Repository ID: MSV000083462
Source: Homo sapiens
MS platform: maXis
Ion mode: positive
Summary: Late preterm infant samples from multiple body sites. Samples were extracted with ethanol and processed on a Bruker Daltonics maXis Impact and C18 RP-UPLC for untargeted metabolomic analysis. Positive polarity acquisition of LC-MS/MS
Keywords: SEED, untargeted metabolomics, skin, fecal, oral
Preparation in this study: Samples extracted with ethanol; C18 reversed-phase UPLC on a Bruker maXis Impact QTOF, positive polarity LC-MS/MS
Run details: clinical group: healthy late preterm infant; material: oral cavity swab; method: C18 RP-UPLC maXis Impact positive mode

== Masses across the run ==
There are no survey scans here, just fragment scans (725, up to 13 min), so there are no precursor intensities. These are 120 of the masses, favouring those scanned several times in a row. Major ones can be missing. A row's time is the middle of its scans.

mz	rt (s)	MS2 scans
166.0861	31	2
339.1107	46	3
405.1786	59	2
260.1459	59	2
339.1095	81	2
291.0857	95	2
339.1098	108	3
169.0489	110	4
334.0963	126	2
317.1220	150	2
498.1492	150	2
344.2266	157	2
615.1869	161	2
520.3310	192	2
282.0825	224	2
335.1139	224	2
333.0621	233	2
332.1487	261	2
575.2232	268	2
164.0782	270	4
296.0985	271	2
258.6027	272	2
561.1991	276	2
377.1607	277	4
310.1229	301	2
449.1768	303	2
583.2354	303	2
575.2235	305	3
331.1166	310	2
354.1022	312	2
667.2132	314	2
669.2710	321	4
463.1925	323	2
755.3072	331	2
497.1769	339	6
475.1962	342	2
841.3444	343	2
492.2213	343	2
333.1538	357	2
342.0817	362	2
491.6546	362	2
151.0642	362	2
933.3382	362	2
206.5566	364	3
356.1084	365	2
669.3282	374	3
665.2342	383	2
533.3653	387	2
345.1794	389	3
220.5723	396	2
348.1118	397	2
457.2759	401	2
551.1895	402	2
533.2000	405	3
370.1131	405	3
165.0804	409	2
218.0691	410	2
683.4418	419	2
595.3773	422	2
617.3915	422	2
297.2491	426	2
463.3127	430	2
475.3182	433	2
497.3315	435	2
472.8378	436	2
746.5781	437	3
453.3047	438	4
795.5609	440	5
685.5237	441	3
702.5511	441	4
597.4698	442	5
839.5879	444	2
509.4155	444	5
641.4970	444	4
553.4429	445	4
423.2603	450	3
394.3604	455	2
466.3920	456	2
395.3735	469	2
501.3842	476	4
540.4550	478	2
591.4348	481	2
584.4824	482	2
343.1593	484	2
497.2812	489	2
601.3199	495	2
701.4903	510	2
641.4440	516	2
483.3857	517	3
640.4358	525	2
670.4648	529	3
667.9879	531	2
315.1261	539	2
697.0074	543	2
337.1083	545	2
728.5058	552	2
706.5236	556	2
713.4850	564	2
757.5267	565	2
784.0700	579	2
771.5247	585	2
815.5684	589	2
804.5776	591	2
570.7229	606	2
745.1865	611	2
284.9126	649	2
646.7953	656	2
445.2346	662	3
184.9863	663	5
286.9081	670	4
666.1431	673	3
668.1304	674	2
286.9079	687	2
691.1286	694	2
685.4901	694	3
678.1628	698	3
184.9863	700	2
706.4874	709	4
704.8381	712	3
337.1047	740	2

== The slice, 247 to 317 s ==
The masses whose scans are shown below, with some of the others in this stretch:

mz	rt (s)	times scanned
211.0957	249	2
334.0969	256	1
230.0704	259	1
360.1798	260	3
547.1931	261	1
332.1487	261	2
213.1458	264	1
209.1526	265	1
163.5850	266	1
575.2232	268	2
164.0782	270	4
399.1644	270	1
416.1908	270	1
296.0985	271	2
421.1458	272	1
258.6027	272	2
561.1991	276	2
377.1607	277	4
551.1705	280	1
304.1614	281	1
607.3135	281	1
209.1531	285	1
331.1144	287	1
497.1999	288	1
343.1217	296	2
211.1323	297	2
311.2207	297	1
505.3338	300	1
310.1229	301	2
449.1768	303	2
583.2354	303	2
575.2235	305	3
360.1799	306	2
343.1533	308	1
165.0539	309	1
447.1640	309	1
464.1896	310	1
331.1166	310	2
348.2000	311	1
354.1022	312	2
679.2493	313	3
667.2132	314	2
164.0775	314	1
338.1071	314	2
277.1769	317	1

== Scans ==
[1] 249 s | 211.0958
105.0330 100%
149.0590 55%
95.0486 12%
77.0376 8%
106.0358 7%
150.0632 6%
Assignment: [M+H]+ of C11H14O4, probably 2-(2-Hydroxyethoxy)ethyl benzoate, O=C(OCCOCCO)c1ccccc1. Class: Benzene and substituted derivatives.
Ranked candidates for C11H14O4 [M+H]+:
  2-(2-Hydroxyethoxy)ethyl benzoate, O=C(OCCOCCO)c1ccccc1: 0.74
  something else: 0.26
Peaks:
  77.0376 = C6H5+ phenyl
  95.0486 = C6H7O+ (C5H8O3 lost)
  105.0330 = C7H5O+ benzoyl
  149.0590 = C9H9O2+ (*CCOC(=O)c1ccccc1)

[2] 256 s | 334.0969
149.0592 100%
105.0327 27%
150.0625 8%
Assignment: No formula scored well. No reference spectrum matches.

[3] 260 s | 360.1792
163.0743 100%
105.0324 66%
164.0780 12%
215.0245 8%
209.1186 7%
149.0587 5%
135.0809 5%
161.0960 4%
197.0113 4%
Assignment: Tentatively Di(propylene glycol) dibenzoate, CC(COCC(C)OC(=O)c1ccccc1)OC(=O)c1ccccc1 (C20H22O5, [M+NH4]+). Class: Benzene and substituted derivatives.
Ranked candidates for C20H22O5 [M+NH4]+:
  Di(propylene glycol) dibenzoate, CC(COCC(C)OC(=O)c1ccccc1)OC(=O)c1ccccc1: 0.62
  2-(2-benzoyloxypropoxy)propyl benzoate, CC(COC(=O)c1ccccc1)OCC(C)OC(=O)c1ccccc1: 0.14
  2-(1-benzoyloxypropan-2-yloxy)propyl benzoate, CC(COC(=O)c1ccccc1)OC(C)COC(=O)c1ccccc1: 0.06
  3-(3-benzoyloxypropoxy)propyl benzoate, O=C(OCCCOCCCOC(=O)c1ccccc1)c1ccccc1: 0.04
  something else: 0.14
Peaks:
  105.0324 = C7H5O+
  135.0809 = C9H11O+
  149.0587 = C9H9O2+
  161.0960 = C11H13O+ (C9H13NO4 lost)
  163.0743 = C10H11O2+ (C10H15NO3 lost)

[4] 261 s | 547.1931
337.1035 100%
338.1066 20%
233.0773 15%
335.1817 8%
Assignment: Candidate ion formulas, none certain: C26H31N2O11+ 0.10. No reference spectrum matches.

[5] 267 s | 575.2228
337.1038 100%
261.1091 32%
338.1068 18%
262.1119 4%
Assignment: Best ion formula, uncertain: C31H36NaO9+.

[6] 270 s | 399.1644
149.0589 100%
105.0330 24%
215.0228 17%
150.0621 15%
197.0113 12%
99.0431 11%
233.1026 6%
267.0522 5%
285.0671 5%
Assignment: Likely formula C19H26O9 ([M+H]+, ion C19H27O9+). Class: Benzene and substituted derivatives.
Ranked candidates for C19H26O9 [M+H]+:
  O=C(O)CCC(=O)OCCOCCOCCOCCOC(=O)c1ccccc1 (in silico): 0.20
  something else: 0.80
Peaks:
  99.0431 = C5H7O2+
  105.0330 = C7H5O+
  149.0589 = C9H9O2+
  233.1026 = C10H17O6+ (C9H10O3 lost)

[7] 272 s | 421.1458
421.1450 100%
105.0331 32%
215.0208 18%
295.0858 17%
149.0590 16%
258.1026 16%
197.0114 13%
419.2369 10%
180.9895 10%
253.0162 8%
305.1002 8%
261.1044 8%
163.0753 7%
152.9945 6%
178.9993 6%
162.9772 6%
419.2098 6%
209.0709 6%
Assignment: Comes out with scan 6, and the two masses fit one molecule, C19H26O9, as [M+H]+ there and [M+Na]+ here. The ion is then C19H26NaO9+.
Peaks:
  105.0331 = C7H5O+
  149.0590 = C9H9O2+
  163.0753 = C10H11O2+
  421.1450 = precursor

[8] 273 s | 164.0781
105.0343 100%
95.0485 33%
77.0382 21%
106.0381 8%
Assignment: The ion is C10H11O2+. What was isolated is the M+1 isotope of that ion.

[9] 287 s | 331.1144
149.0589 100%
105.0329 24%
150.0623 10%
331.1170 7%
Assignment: Likely formula C16H20O6 ([M+Na]+, ion C16H20NaO6+).
Ranked candidates for C16H20O6 [M+Na]+:
  2-[2-(2-prop-2-enoyloxyethoxy)ethoxy]ethyl benzoate, C=CC(=O)OCCOCCOCCOC(=O)c1ccccc1: 0.09
  CCOC(=O)CC1(C2(c3ccccc3)OCCO2)OCCO1: 0.08
  something else: 0.83
Peaks:
  105.0329 = C7H5O+
  149.0589 = C9H9O2+ (C7H11NaO4 lost)
  331.1170 = precursor

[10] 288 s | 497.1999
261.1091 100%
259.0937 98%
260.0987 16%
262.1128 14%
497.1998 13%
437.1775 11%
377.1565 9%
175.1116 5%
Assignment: Best ion formula, uncertain: C22H34NaO11+. This scan alone may not settle the call.
Peaks:
  175.1116 = C12H15O+
  437.1775 = C20H30NaO9+ (C2H4O2 lost)
  497.1998 = precursor

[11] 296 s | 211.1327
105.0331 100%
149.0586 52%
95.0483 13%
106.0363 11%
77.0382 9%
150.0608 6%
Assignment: Likely formula C12H18O3 ([M+H]+, ion C12H19O3+).
Peaks:
  77.0382 = C6H5+ (C6H14O3 lost)
  95.0483 = C6H7O+ (C6H12O2 lost)
  105.0331 = C7H5O+
  149.0586 = C9H9O2+

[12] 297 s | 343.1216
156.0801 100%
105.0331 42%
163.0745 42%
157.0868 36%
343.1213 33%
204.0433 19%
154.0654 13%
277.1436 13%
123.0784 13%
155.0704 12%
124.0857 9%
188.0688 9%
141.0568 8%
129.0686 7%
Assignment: Candidate ion formulas, none certain: C17H19N4O2S+ 0.30. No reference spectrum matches.

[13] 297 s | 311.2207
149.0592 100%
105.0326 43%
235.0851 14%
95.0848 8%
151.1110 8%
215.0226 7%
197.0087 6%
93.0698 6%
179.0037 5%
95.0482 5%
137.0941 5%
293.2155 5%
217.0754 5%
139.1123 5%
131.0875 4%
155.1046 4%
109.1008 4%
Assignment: The ion is C18H31O4+. This scan alone may not settle the call.
Peaks:
  93.0698 = C7H9+
  95.0482 = C6H7O+
  95.0848 = C7H11+
  105.0326 = C7H5O+
  109.1008 = C8H13+
  137.0941 = C9H13O+ (C9H18O3 lost)
  139.1123 = C9H15O+ (C9H16O3 lost)
  149.0592 = C9H9O2+
  151.1110 = C10H15O+ (C8H16O3 lost)
  155.1046 = C9H15O2+ (C9H16O2 lost)

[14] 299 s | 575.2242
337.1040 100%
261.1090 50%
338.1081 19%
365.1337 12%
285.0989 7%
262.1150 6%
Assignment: Best ion formula, uncertain: C31H36NaO9+.
Peaks:
  285.0989 = C13H17O7+

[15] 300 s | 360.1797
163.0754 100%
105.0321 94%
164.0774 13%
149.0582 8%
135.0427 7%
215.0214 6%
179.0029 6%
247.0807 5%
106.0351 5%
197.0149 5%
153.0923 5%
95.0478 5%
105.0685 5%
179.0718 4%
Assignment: Tentatively Di(propylene glycol) dibenzoate, CC(COCC(C)OC(=O)c1ccccc1)OC(=O)c1ccccc1 (C20H22O5, [M+NH4]+). Class: Benzene and substituted derivatives.
Ranked candidates for C20H22O5 [M+NH4]+:
  Di(propylene glycol) dibenzoate, CC(COCC(C)OC(=O)c1ccccc1)OC(=O)c1ccccc1: 0.61
  2-(2-benzoyloxypropoxy)propyl benzoate, CC(COC(=O)c1ccccc1)OCC(C)OC(=O)c1ccccc1: 0.14
  2-(1-benzoyloxypropan-2-yloxy)propyl benzoate, CC(COC(=O)c1ccccc1)OC(C)COC(=O)c1ccccc1: 0.06
  3-(3-benzoyloxypropoxy)propyl benzoate, O=C(OCCCOCCCOC(=O)c1ccccc1)c1ccccc1: 0.04
  something else: 0.15
Peaks:
  95.0478 = C6H7O+
  105.0321 = C7H5O+
  105.0685 = C8H9+
  135.0427 = C8H7O2+
  149.0582 = C9H9O2+
  153.0923 = C9H13O2+
  163.0754 = C10H11O2+ (C10H15NO3 lost)

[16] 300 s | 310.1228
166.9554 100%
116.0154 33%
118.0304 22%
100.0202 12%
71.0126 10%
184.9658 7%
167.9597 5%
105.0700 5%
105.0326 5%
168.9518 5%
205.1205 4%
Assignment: Best ion formula, uncertain: C12H25NO4PS+.
Ranked candidates for C12H24NO4PS [M+H]+:
  CCCCOP(=O)(OCCCC)SC=CC(=O)NC (in silico): 0.13
  something else: 0.87
Peaks:
  100.0202 = C4H6NS+
  105.0326 = C7H5O+
  105.0700 = C8H9+
  116.0154 = C4H6NOS+ (C8H19O3P lost)
  118.0304 = C4H8NOS+ (C8H17O3P lost)
  166.9554 = C3H4O4PS+ (C9H21N lost)

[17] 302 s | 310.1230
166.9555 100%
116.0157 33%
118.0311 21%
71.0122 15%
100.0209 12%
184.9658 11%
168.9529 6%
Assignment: Best ion formula, uncertain: C12H25NO4PS+.
Ranked candidates for C12H24NO4PS [M+H]+:
  CCCCOP(=O)(OCCCC)SC=CC(=O)NC (in silico): 0.13
  something else: 0.87
Peaks:
  100.0209 = C4H6NS+
  116.0157 = C4H6NOS+ (C8H19O3P lost)
  118.0311 = C4H8NOS+ (C8H17O3P lost)
  166.9555 = C3H4O4PS+ (C9H21N lost)

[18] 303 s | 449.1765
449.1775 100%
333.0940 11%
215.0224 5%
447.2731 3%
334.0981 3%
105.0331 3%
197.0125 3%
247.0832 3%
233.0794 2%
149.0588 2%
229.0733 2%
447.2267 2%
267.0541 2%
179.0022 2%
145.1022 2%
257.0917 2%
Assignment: Best ion formula, uncertain: C21H30NaO9+.

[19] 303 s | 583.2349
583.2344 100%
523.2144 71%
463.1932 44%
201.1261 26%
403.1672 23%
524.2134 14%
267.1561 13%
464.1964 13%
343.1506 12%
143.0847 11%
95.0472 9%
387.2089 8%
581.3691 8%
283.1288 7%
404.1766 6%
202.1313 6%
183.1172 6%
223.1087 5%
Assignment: Best ion formula, uncertain: C26H40NaO13+.
Peaks:
  143.0847 = C11H11+
  183.1172 = C14H15+
  343.1506 = C18H24NaO5+
  387.2089 = C21H32NaO5+ (C5H8O8 lost)
  403.1672 = C20H28NaO7+ (C6H12O6 lost)
  583.2344 = precursor

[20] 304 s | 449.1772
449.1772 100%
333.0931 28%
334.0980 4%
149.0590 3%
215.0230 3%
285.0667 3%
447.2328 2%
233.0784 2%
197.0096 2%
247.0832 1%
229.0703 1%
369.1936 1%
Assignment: Best ion formula, uncertain: C21H30NaO9+.
Peaks:
  149.0590 = C9H9O2+
  197.0096 = C8H5O6+
  229.0703 = C10H13O6+
  247.0832 = C10H15O7+
  333.0931 = C15H18NaO7+ (C6H12O2 lost)
  369.1936 = C19H29O7+ (C2HNaO2 lost)
  449.1772 = precursor

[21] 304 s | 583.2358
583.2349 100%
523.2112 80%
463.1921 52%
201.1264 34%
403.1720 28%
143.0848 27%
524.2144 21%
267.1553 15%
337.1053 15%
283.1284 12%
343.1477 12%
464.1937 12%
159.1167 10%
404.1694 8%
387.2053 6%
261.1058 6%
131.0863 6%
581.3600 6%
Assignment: Likely formula C26H40O13 ([M+Na]+, ion C26H40NaO13+).
Peaks:
  131.0863 = C10H11+
  143.0848 = C11H11+
  159.1167 = C12H15+
  261.1058 = C13H18NaO4+
  337.1053 = C11H22NaO10+
  343.1477 = C18H24NaO5+
  403.1720 = C20H28NaO7+ (C6H12O6 lost)
  523.2112 = C24H36NaO11+ (C2H4O2 lost)
  583.2349 = precursor

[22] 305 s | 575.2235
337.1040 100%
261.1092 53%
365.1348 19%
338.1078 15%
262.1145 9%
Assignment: Best ion formula, uncertain: C31H36NaO9+.

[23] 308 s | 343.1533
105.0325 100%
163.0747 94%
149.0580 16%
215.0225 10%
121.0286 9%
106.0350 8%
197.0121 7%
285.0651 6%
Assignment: Tentatively Di(propylene glycol) dibenzoate, CC(COCC(C)OC(=O)c1ccccc1)OC(=O)c1ccccc1 (C20H22O5, [M+H]+).
Ranked candidates for C20H22O5 [M+H]+:
  Di(propylene glycol) dibenzoate, CC(COCC(C)OC(=O)c1ccccc1)OC(=O)c1ccccc1: 0.58
  2-(2-benzoyloxypropoxy)propyl benzoate, CC(COC(=O)c1ccccc1)OCC(C)OC(=O)c1ccccc1: 0.11
  3-(3-benzoyloxypropoxy)propyl benzoate, O=C(OCCCOCCCOC(=O)c1ccccc1)c1ccccc1: 0.10
  2-(1-benzoyloxypropan-2-yloxy)propyl benzoate, CC(COC(=O)c1ccccc1)OC(C)COC(=O)c1ccccc1: 0.09
  something else: 0.12
Peaks:
  105.0325 = C7H5O+
  121.0286 = C7H5O2+
  149.0580 = C9H9O2+ (C11H14O3 lost)
  163.0747 = C10H11O2+ (C10H12O3 lost)

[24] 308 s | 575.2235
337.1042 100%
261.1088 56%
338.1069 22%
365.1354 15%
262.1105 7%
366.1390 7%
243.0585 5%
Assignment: Best ion formula, uncertain: C31H36NaO9+.

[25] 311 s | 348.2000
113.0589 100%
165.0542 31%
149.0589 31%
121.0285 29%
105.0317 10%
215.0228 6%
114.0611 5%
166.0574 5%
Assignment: [M+NH4]+ of C16H26O7, probably Tetraethylene glycol dimethacrylate, C=C(C)C(=O)OCCOCCOCCOCCOC(=O)C(=C)C.
Ranked candidates for C16H26O7 [M+NH4]+:
  Tetraethylene glycol dimethacrylate, C=C(C)C(=O)OCCOCCOCCOCCOC(=O)C(=C)C: 0.76
  something else: 0.24
Peaks:
  105.0317 = C7H5O+
  113.0589 = C6H9O2+ (*CCOC(=O)C(=C)C)
  121.0285 = C7H5O2+
  149.0589 = C9H9O2+
  165.0542 = C9H9O3+

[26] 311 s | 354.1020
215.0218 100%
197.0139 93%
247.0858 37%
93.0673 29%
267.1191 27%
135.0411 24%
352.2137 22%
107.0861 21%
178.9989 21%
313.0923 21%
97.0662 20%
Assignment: By mass alone: 107.0861 C8H11+, 97.0662 C6H9O+. No formula scored well. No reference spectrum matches.

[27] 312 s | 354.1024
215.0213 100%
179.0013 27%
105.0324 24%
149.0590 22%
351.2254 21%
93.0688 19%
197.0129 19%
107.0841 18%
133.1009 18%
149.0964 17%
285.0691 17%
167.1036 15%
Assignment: No formula scored well. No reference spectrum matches.

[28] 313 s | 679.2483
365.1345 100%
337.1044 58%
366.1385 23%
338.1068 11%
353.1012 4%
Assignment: Candidate ion formulas, none certain: C29H43O18+ 0.32. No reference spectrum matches.

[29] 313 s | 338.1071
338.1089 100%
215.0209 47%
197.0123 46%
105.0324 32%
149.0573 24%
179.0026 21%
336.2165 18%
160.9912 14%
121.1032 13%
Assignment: Best ion formula, uncertain: C18H18NaO5+. What was isolated is the M+1 isotope of that ion.

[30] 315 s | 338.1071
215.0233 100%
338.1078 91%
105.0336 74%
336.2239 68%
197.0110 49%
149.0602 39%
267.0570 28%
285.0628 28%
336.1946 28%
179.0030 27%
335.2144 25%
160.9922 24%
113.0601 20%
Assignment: Best ion formula, uncertain: C18H18NaO5+. What was isolated is the M+1 isotope of that ion.

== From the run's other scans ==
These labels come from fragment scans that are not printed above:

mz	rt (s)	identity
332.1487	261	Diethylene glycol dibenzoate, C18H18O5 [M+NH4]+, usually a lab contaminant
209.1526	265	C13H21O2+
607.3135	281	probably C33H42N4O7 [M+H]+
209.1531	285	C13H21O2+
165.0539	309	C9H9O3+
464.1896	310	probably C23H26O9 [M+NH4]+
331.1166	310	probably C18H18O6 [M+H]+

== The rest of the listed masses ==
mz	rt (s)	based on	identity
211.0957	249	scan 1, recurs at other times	likely 2-(2-Hydroxyethoxy)ethyl benzoate, C11H14O4 [M+H]+, usually a lab contaminant (perhaps background, or a peak's tail)
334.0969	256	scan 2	no label
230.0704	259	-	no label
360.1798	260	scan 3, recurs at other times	tentatively Di(propylene glycol) dibenzoate, C20H22O5 [M+NH4]+, usually a lab contaminant (perhaps background, or a peak's tail)
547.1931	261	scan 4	no label
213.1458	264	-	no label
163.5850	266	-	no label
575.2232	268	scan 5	tentatively C31H36NaO9+
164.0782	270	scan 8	perhaps an isotope peak of C10H11O2+
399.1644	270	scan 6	probably C19H26O9 [M+H]+
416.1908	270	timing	probably [M+NH4]+ of the molecule that gives 399.1644 (C19H26O9)
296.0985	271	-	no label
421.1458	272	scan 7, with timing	probably [M+Na]+ of the molecule that gives 399.1644 (C19H26O9)
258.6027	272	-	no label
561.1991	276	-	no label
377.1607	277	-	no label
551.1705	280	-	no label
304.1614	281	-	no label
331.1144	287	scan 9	probably C16H20O6 [M+Na]+
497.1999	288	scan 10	tentatively C22H34NaO11+
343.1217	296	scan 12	no label
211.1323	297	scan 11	probably C12H18O3 [M+H]+
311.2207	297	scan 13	probably C18H31O4+
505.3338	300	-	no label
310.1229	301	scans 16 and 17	tentatively C12H25NO4PS+
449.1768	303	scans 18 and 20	tentatively C21H30NaO9+
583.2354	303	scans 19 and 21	probably C26H40O13 [M+Na]+
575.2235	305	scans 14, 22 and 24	tentatively C31H36NaO9+
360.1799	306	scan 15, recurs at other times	tentatively Di(propylene glycol) dibenzoate, C20H22O5 [M+NH4]+, usually a lab contaminant (perhaps background, or a peak's tail)
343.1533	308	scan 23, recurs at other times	tentatively Di(propylene glycol) dibenzoate, C20H22O5 [M+H]+, usually a lab contaminant (perhaps background, or a peak's tail)
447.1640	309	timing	probably [M+H]+ of the molecule that gives 464.1896 (C23H26O9)
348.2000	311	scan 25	likely Tetraethylene glycol dimethacrylate, C16H26O7 [M+NH4]+, usually a lab contaminant
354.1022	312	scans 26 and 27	no label
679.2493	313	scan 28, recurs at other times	no label (perhaps background, or a peak's tail)
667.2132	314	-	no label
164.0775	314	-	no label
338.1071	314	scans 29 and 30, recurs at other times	perhaps an isotope peak of C18H18NaO5+ (perhaps background, or a peak's tail)
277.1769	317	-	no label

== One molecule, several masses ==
- At 270 s, 3 masses probably come from one molecule, C19H26O9: 399.1644 [M+H]+, 421.1458 [M+Na]+ and 416.1908 [M+NH4]+.
- At 310 s, 2 masses probably come from one molecule, C23H26O9: 464.1896 [M+NH4]+ and 447.1640 [M+H]+.